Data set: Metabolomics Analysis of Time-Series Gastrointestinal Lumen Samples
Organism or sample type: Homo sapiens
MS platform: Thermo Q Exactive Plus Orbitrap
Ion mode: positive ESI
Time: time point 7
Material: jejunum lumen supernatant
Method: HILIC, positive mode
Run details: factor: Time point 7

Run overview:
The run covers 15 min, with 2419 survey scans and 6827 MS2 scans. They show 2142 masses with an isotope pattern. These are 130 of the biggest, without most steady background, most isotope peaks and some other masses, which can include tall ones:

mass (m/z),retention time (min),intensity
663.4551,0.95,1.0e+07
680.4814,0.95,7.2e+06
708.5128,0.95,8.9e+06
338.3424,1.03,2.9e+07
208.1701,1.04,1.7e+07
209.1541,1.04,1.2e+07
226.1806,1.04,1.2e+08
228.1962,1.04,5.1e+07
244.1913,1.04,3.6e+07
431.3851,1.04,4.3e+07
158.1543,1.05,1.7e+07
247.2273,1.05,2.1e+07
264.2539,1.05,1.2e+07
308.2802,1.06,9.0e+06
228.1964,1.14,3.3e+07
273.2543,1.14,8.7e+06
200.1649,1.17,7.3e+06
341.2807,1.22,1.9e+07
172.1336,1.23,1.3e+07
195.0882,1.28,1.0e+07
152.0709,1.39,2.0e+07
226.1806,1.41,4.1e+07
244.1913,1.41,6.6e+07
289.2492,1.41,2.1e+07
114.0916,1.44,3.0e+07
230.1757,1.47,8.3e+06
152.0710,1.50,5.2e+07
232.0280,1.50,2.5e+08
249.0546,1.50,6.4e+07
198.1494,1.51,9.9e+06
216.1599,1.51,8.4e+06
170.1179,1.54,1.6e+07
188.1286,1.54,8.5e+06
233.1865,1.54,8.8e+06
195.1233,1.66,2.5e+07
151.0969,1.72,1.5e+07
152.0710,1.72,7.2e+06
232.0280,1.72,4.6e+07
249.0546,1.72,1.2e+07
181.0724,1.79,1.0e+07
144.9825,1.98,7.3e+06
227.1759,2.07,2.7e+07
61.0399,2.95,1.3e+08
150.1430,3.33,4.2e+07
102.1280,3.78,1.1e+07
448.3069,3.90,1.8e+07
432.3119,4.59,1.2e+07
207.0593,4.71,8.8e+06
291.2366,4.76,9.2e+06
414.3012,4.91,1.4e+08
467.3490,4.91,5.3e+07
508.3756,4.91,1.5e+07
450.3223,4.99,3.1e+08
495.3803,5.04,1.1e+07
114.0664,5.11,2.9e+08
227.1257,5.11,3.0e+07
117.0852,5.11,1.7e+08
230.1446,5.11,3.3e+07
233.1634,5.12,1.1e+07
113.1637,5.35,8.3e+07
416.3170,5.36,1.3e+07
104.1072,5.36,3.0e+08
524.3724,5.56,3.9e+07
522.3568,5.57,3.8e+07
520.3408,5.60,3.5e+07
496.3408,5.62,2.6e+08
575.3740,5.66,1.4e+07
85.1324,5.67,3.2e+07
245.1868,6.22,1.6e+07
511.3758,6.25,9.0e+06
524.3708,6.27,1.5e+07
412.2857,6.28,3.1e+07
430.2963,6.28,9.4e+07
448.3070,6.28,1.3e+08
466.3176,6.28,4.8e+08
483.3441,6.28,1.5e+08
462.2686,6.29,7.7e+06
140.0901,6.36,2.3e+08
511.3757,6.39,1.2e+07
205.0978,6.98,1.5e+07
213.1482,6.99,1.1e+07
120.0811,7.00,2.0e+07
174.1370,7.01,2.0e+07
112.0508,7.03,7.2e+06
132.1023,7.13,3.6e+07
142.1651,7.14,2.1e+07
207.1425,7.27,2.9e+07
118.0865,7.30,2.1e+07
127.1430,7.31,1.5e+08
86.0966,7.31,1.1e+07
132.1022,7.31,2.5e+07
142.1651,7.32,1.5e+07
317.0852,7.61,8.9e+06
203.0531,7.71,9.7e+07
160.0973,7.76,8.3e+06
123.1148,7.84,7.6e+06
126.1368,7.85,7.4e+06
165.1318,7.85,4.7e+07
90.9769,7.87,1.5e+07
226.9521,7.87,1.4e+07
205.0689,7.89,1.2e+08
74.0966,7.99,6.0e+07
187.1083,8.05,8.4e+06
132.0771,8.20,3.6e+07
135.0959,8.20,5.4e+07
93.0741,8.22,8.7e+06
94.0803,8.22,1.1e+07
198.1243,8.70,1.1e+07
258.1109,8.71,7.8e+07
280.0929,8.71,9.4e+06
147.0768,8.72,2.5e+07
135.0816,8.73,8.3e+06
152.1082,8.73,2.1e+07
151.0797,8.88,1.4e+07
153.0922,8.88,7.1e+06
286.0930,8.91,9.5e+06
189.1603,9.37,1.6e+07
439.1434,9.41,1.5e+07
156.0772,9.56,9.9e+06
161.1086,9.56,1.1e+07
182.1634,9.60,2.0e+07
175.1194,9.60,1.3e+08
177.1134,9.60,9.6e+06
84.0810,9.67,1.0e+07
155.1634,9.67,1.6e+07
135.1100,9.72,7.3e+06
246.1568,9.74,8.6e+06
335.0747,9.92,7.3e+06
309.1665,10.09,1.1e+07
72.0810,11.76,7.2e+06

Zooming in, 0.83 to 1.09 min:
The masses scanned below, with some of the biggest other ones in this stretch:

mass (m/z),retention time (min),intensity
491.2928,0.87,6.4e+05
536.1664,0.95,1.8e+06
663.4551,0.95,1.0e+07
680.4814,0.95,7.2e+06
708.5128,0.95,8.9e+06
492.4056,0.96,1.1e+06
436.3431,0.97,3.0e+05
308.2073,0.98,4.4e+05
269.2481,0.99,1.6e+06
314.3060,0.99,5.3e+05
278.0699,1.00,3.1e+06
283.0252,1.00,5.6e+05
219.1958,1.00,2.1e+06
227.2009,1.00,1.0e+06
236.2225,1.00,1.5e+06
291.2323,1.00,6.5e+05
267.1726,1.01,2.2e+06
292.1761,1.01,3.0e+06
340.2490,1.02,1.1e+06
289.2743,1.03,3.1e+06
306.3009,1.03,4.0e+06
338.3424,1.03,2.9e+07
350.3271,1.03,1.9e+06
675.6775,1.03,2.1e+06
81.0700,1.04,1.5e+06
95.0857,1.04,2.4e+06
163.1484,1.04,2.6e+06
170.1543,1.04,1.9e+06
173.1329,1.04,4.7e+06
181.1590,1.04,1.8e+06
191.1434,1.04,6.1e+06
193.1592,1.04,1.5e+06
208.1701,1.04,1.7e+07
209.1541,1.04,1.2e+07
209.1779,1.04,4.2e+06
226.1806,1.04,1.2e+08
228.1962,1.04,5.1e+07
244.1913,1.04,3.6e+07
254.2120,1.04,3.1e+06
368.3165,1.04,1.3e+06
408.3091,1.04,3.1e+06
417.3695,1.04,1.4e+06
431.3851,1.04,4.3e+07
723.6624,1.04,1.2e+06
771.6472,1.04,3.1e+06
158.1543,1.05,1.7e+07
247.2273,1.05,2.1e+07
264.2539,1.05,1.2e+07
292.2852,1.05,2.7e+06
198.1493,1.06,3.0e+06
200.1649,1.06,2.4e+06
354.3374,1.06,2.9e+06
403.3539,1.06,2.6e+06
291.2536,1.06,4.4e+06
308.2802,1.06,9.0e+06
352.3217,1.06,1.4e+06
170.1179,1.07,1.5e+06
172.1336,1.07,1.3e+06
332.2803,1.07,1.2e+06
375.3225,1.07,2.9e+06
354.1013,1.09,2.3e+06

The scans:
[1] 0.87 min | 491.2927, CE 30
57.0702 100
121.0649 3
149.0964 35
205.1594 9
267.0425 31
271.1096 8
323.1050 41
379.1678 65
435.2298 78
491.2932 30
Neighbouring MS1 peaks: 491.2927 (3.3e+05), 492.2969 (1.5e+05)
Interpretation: Ion C28H44O5P+, likely [M+H]+ of C28H43O5P; structure open. (p = 0.97)

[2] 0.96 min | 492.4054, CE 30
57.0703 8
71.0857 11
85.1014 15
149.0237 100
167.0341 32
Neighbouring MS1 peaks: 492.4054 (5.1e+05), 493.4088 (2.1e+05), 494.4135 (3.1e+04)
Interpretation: [M+NH4]+ of C30H50O4; a weak lead is Diundecyl phthalate, CCCCCCCCCCCOC(=O)c1ccccc1C(=O)OCCCCCCCCCCC or something close to it. (p = 0.52)

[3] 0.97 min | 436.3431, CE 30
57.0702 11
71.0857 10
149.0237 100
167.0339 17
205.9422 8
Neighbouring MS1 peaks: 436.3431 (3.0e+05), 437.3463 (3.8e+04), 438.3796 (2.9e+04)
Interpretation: Ion C26H46NO4+, likely [M+NH4]+ of C26H42O4; structure open. (p = 0.93). Class: Benzene and substituted derivatives.
Candidates for C26H42O4 [M+NH4]+, with the chance of each:
Dinonyl phthalate, CCCCCCCCCOC(=O)c1ccccc1C(=O)OCCCCCCCCC 11%
Octyl decyl phthalate, CCCCCCCCCCOC(=O)c1ccccc1C(=O)OCCCCCCCC 5%
1-O-heptyl 2-O-undecyl benzene-1,2-dicarboxylate, CCCCCCCCCCCOC(=O)c1ccccc1C(=O)OCCCCCCC 4%
bis(2-ethylheptyl) benzene-1,2-dicarboxylate, CCCCCC(CC)COC(=O)c1ccccc1C(=O)OCC(CC)CCCCC 3%
other 77%

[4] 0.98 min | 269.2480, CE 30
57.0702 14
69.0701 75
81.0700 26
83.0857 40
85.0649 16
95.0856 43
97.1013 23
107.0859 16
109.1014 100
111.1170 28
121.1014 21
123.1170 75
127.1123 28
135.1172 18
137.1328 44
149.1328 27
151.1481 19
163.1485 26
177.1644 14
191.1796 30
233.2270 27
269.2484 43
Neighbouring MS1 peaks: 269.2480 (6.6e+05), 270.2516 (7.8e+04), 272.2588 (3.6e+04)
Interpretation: Ion C17H33O2+, likely [M+H]+ of C17H32O2; structure open. (p = 0.86).
Candidates for C17H32O2 [M+H]+, with the chance of each:
CC(O)CC1C(C)(O)CCC2C(C)(C)CCCC21C 16%
other 84%

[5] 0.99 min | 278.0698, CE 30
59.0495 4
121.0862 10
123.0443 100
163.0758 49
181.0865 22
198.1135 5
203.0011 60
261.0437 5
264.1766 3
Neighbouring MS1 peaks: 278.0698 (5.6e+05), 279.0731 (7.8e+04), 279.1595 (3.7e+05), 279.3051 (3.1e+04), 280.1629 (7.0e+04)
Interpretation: Ion C10H16NO6S+, likely [M+NH4]+ of C10H12O6S; structure open. (p = 0.73). Class: Organic sulfuric acids and derivatives.
Candidates for C10H12O6S [M+NH4]+, with the chance of each:
CC(=O)CCc1ccc(O)c(OS(=O)(=O)O)c1 (in silico) 11%
CC(=O)CCc1ccc(OS(=O)(=O)O)c(O)c1 (in silico) 8%
other 81%

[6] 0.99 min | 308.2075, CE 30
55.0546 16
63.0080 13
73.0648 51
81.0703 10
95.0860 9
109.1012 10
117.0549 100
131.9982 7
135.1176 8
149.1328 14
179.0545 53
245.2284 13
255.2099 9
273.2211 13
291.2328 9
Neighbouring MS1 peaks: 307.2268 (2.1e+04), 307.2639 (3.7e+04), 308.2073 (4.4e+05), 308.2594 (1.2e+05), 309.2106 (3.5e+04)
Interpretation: Ion C14H30NO6+, likely [M+NH4]+ of C14H26O6; structure open. (p = 0.95).
Candidates for C14H26O6 [M+NH4]+, with the chance of each:
CC(OC(=O)OC(C)(C)C)C(C)OC(=O)OC(C)(C)C 11%
CC(C)(C)OC(=O)OCCCCOC(=O)OC(C)(C)C (in silico) 8%
butan-2-yl 3-butan-2-yloxycarbonyloxybutan-2-yl carbonate, CCC(C)OC(=O)OC(C)C(C)OC(=O)OC(C)CC 4%
other 77%

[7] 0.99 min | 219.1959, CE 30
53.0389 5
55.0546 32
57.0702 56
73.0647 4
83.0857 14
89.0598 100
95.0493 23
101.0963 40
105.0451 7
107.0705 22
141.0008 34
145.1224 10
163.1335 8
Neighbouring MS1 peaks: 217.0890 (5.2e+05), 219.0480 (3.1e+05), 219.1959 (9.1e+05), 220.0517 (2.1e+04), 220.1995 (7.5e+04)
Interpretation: Ion formula C12H27O3+; adduct and structure open. (p = 0.99)

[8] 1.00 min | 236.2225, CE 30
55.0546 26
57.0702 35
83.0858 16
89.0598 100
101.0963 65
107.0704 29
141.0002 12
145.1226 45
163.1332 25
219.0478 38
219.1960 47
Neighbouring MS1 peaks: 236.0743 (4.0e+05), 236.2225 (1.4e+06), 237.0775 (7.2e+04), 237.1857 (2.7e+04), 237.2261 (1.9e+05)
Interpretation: Mass differences fit NH3 to 219.1960. [M+NH4]+ of C12H26O3, probably 1-[2-(2-butoxyethoxy)ethoxy]butane, CCCCOCCOCCOCCCC. (p = 0.78).
Candidates for C12H26O3 [M+NH4]+, with the chance of each:
1-[2-(2-butoxyethoxy)ethoxy]butane, CCCCOCCOCCOCCCC 78%
other 22%

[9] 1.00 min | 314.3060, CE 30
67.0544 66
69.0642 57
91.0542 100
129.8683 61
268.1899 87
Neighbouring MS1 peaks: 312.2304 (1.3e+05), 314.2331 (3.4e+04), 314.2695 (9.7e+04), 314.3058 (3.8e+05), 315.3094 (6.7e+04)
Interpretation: Best ion formula, uncertain: C19H40NO2+. Much of the strong signal is not assigned to this ion.

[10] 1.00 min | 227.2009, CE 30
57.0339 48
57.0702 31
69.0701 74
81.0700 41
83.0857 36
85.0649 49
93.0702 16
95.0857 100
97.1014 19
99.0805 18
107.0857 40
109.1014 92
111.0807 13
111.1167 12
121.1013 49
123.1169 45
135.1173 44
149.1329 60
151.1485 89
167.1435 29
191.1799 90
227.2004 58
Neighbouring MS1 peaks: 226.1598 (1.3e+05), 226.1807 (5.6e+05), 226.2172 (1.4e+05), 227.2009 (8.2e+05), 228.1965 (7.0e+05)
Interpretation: Ion C14H27O2+, likely [M+H]+ of C14H26O2; structure open. (p = 0.94)

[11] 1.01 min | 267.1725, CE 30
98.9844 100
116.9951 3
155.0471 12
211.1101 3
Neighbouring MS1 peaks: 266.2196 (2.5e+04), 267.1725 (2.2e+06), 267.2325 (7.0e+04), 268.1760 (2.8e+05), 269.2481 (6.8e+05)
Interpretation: [M+H]+ of C12H27O4P: Tributyl phosphate, CCCCOP(=O)(OCCCC)OCCCC. (p = 0.92).
Candidates for C12H27O4P [M+H]+, with the chance of each:
Tributyl phosphate, CCCCOP(=O)(OCCCC)OCCCC 92%
other 8%

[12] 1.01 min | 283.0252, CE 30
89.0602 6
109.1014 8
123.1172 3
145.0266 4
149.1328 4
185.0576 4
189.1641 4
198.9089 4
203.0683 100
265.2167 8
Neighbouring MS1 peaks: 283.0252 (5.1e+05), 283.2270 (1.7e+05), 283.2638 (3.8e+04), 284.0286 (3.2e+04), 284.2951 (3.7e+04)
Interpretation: Appears at about the same time as scan 5, and together they fit one molecule, C10H12O6S, as [M+NH4]+ there and [M+Na]+ here. That would make the ion C10H12NaO6S+.

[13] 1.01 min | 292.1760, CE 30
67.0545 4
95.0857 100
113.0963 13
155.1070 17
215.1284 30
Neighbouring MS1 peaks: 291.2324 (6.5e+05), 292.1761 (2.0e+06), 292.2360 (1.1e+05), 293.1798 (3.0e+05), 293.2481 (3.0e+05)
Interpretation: Ion formula C13H26NO6+; adduct and structure open. (p = 1.00)

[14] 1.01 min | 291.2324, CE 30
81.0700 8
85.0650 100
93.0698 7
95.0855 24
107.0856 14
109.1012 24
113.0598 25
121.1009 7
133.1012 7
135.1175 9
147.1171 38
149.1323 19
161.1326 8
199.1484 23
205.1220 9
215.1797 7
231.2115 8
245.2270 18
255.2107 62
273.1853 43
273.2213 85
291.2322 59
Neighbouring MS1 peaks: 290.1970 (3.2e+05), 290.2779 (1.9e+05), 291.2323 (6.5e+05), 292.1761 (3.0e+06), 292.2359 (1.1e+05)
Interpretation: Mass differences fit H2O to 273.2213, 2 H2O to 255.2107, CH2O2 to 245.2270. Ion C19H31O2+, likely [M+H]+ of C19H30O2; structure open. (p = 0.73)

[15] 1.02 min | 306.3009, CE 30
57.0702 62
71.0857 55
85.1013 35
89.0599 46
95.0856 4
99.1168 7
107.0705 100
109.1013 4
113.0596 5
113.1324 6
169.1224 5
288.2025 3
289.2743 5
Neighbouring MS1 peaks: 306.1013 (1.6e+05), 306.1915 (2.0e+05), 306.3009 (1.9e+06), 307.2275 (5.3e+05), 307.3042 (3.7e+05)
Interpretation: Ion C17H40NO3+, likely [M+NH4]+ of C17H36O3; structure open. (p = 0.97). Class: Organooxygen compounds.
Candidates for C17H36O3 [M+NH4]+, with the chance of each:
2-(2-tridecoxyethoxy)ethanol, CCCCCCCCCCCCCOCCOCCO 16%
other 84%

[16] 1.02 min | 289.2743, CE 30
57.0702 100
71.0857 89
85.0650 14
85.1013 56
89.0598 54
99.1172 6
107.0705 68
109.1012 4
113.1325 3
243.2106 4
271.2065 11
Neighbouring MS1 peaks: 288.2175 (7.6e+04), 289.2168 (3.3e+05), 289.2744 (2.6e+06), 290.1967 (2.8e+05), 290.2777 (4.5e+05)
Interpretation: Appears at about the same time as scan 15, and the two masses fit one molecule, C17H36O3, as [M+NH4]+ there and [M+H]+ here. So this ion is probably C17H37O3+.
Candidates for C17H36O3 [M+H]+, with the chance of each:
2-(2-tridecoxyethoxy)ethanol, CCCCCCCCCCCCCOCCOCCO 27%
other 73%

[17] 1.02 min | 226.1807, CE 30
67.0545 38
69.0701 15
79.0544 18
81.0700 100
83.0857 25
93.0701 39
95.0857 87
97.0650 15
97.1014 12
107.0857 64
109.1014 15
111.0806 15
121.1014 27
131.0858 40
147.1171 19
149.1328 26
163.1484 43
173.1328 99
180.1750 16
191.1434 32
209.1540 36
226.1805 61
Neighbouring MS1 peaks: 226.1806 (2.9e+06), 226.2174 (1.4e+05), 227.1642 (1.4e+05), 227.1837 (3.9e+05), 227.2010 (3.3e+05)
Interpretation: Ion formula C13H24NO2+; adduct and structure open. (p = 1.00)

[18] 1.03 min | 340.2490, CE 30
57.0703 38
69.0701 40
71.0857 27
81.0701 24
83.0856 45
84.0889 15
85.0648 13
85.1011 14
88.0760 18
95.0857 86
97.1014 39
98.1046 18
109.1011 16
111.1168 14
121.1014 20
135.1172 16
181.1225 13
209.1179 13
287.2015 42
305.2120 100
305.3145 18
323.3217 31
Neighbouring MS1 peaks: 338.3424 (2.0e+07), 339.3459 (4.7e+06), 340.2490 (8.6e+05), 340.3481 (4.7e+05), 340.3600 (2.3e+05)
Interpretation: Ion formula C19H34NO4+; adduct and structure open. (p = 1.00)

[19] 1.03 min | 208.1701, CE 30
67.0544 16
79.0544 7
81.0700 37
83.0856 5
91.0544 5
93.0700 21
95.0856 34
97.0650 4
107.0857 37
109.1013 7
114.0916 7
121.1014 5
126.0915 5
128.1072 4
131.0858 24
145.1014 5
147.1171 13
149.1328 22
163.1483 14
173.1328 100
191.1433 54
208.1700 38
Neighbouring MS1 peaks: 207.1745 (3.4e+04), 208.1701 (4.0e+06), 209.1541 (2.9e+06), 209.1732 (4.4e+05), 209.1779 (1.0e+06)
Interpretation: Ion formula C13H22NO+; adduct and structure open. (p = 0.99)

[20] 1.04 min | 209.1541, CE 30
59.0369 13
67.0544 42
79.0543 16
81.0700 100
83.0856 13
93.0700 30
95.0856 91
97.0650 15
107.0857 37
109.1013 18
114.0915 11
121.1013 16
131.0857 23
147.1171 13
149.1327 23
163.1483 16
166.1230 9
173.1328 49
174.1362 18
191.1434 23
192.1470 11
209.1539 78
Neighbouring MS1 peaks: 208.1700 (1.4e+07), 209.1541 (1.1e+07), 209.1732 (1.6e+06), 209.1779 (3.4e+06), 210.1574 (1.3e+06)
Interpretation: Elutes with scan 17, and the two masses fit one molecule, C13H20O2, as [M+NH4]+ there and [M+H]+ here. The ion is then C13H21O2+.

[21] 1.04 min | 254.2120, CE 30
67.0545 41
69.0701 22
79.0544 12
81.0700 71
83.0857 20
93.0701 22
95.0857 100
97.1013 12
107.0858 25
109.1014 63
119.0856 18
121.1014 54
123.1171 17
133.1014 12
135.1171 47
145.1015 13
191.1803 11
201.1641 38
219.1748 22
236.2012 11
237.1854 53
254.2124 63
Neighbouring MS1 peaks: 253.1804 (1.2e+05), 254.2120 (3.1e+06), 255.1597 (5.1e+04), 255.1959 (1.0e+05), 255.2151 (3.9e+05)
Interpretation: Ion formula C15H28NO2+; adduct and structure open. (p = 1.00)

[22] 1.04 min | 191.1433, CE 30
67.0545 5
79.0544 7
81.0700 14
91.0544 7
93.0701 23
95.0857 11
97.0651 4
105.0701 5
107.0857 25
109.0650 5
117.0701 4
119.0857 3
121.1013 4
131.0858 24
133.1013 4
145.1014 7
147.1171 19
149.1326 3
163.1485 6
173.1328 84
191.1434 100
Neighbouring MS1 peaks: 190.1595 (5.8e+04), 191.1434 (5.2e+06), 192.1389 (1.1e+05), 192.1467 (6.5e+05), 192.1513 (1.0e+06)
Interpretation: Appears at about the same time as scan 17, and together they fit one molecule, C13H20O2, as [M+NH4]+ there and [M+H-H2O]+ here. So this ion is probably C13H19O+.

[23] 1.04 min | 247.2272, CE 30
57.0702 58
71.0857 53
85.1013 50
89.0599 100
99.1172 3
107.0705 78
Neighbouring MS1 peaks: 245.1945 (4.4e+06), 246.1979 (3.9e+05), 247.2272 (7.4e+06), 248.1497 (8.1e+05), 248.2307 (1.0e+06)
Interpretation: Ion formula C14H31O3+; adduct and structure open. (p = 1.00)

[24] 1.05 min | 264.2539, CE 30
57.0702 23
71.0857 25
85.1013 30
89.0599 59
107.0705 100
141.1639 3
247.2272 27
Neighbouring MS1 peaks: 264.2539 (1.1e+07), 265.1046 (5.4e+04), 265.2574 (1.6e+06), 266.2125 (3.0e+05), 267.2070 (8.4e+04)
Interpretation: Ion C14H34NO3+, likely [M+NH4]+ of C14H30O3; structure open. (p = 0.97).
Candidates for C14H30O3 [M+NH4]+, with the chance of each:
2-(2-decoxyethoxy)ethanol, CCCCCCCCCCOCCOCCO 24%
2-[2-(8-methylnonoxy)ethoxy]ethanol, CC(C)CCCCCCCOCCOCCO 8%
2-[2-(7-methylnonoxy)ethoxy]ethanol, CCC(C)CCCCCCOCCOCCO 4%
other 64%

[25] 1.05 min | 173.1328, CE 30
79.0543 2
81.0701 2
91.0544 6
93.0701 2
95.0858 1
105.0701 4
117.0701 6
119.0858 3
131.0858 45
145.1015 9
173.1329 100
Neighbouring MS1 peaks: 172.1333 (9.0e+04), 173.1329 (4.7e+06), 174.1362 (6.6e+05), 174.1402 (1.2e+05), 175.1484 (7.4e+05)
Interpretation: Appears at about the same time as scan 17, and the two masses fit one molecule, C13H20O2, as [M+NH4]+ there and [M+H-2H2O]+ here. The ion is then C13H17+.

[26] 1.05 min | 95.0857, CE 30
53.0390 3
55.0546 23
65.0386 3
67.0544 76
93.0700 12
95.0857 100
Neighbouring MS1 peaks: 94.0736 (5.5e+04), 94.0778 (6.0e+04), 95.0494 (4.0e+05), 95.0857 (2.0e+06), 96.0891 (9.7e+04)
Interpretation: Appears at about the same time as scan 17, whose fragments include this mass, so it may be a piece broken off in the ion source. Without that clue: Ion formula C7H11+; adduct and structure open. (p = 1.00)

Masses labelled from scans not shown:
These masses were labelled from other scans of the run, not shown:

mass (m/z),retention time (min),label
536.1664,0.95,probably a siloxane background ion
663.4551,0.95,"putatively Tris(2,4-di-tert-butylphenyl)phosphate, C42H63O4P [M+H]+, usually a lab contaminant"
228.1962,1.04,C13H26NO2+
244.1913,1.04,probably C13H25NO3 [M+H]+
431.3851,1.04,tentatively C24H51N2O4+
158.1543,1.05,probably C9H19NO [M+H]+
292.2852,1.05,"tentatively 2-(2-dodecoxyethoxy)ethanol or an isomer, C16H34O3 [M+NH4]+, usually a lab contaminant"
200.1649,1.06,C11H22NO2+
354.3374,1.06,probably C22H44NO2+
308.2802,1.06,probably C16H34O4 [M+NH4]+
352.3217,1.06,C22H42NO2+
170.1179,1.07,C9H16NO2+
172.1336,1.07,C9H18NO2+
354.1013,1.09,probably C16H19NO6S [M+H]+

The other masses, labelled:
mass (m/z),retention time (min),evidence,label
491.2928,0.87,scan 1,probably C28H43O5P [M+H]+
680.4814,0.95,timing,"probably [M+NH4]+ of the molecule that gives 663.4551 (putatively Tris(2,4-di-tert-butylphenyl)phosphate), usually a lab contaminant"
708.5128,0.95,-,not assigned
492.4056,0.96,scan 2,"tentatively Diundecyl phthalate or an isomer, C30H50O4 [M+NH4]+, usually a lab contaminant"
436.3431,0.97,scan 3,probably C26H42O4 [M+NH4]+
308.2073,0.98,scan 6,probably C14H26O6 [M+NH4]+
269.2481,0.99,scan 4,probably C17H32O2 [M+H]+
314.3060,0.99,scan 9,tentatively C19H40NO2+ (the spectrum may be mixed)
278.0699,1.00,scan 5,probably C10H12O6S [M+NH4]+
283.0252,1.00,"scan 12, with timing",probably [M+Na]+ of the molecule that gives 278.0699 (C10H12O6S)
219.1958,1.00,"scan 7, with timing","probably [M+H]+ of the molecule that gives 236.2225 (likely 1-[2-(2-butoxyethoxy)ethoxy]butane), usually a lab contaminant"
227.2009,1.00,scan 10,probably C14H26O2 [M+H]+
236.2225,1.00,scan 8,"likely 1-[2-(2-butoxyethoxy)ethoxy]butane, C12H26O3 [M+NH4]+, usually a lab contaminant"
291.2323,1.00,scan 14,probably C19H30O2 [M+H]+
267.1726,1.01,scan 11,"Tributyl phosphate, C12H27O4P [M+H]+, usually a lab contaminant"
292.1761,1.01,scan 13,C13H26NO6+
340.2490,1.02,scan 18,C19H34NO4+
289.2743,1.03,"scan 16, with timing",probably [M+H]+ of the molecule that gives 306.3009 (C17H36O3)
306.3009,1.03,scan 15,probably C17H36O3 [M+NH4]+
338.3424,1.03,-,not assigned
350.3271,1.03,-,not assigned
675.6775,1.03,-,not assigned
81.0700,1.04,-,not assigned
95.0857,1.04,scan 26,C7H11+
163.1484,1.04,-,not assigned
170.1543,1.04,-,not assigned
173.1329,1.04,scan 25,C13H17+
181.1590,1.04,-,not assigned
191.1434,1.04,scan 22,C13H19O+
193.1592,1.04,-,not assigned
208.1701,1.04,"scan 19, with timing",probably [M+H-2H2O]+ of the molecule that gives 244.1913 (C13H25NO3)
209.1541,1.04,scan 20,C13H21O2+
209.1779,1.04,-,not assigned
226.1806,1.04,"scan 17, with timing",probably [M+H-H2O]+ of the molecule that gives 244.1913 (C13H25NO3)
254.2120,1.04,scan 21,C15H28NO2+
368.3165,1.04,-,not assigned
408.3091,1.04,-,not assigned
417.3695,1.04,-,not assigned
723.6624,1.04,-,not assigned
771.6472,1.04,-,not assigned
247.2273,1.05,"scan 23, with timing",probably [M+H]+ of the molecule that gives 264.2539 (C14H30O3)
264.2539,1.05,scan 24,probably C14H30O3 [M+NH4]+
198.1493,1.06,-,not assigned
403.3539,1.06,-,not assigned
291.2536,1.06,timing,probably [M+H]+ of the molecule that gives 308.2802 (C16H34O4)
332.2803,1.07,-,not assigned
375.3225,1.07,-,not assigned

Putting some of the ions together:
- At 0.95 min, 2 masses probably come from one molecule, putatively Tris(2,4-di-tert-butylphenyl)phosphate (C42H63O4P), usually a lab contaminant: 663.4551 [M+H]+ and 680.4814 [M+NH4]+.
- At 1.00 min, 2 masses probably come from one molecule, C10H12O6S: 278.0699 [M+NH4]+ and 283.0252 [M+Na]+.
- At 1.00 min, 2 masses probably come from one molecule, likely 1-[2-(2-butoxyethoxy)ethoxy]butane (C12H26O3), usually a lab contaminant: 236.2225 [M+NH4]+ and 219.1958 [M+H]+.
- At 1.03 min, 2 masses probably come from one molecule, C17H36O3: 306.3009 [M+NH4]+ and 289.2743 [M+H]+.
- At 1.04 min, 3 masses probably come from one molecule, C13H25NO3: 244.1913 [M+H]+, 226.1806 [M+H-H2O]+ and 208.1701 [M+H-2H2O]+.
- At 1.05 min, 2 masses probably come from one molecule, C14H30O3: 264.2539 [M+NH4]+ and 247.2273 [M+H]+.
- At 1.06 min, 2 masses probably come from one molecule, C16H34O4: 308.2802 [M+NH4]+ and 291.2536 [M+H]+.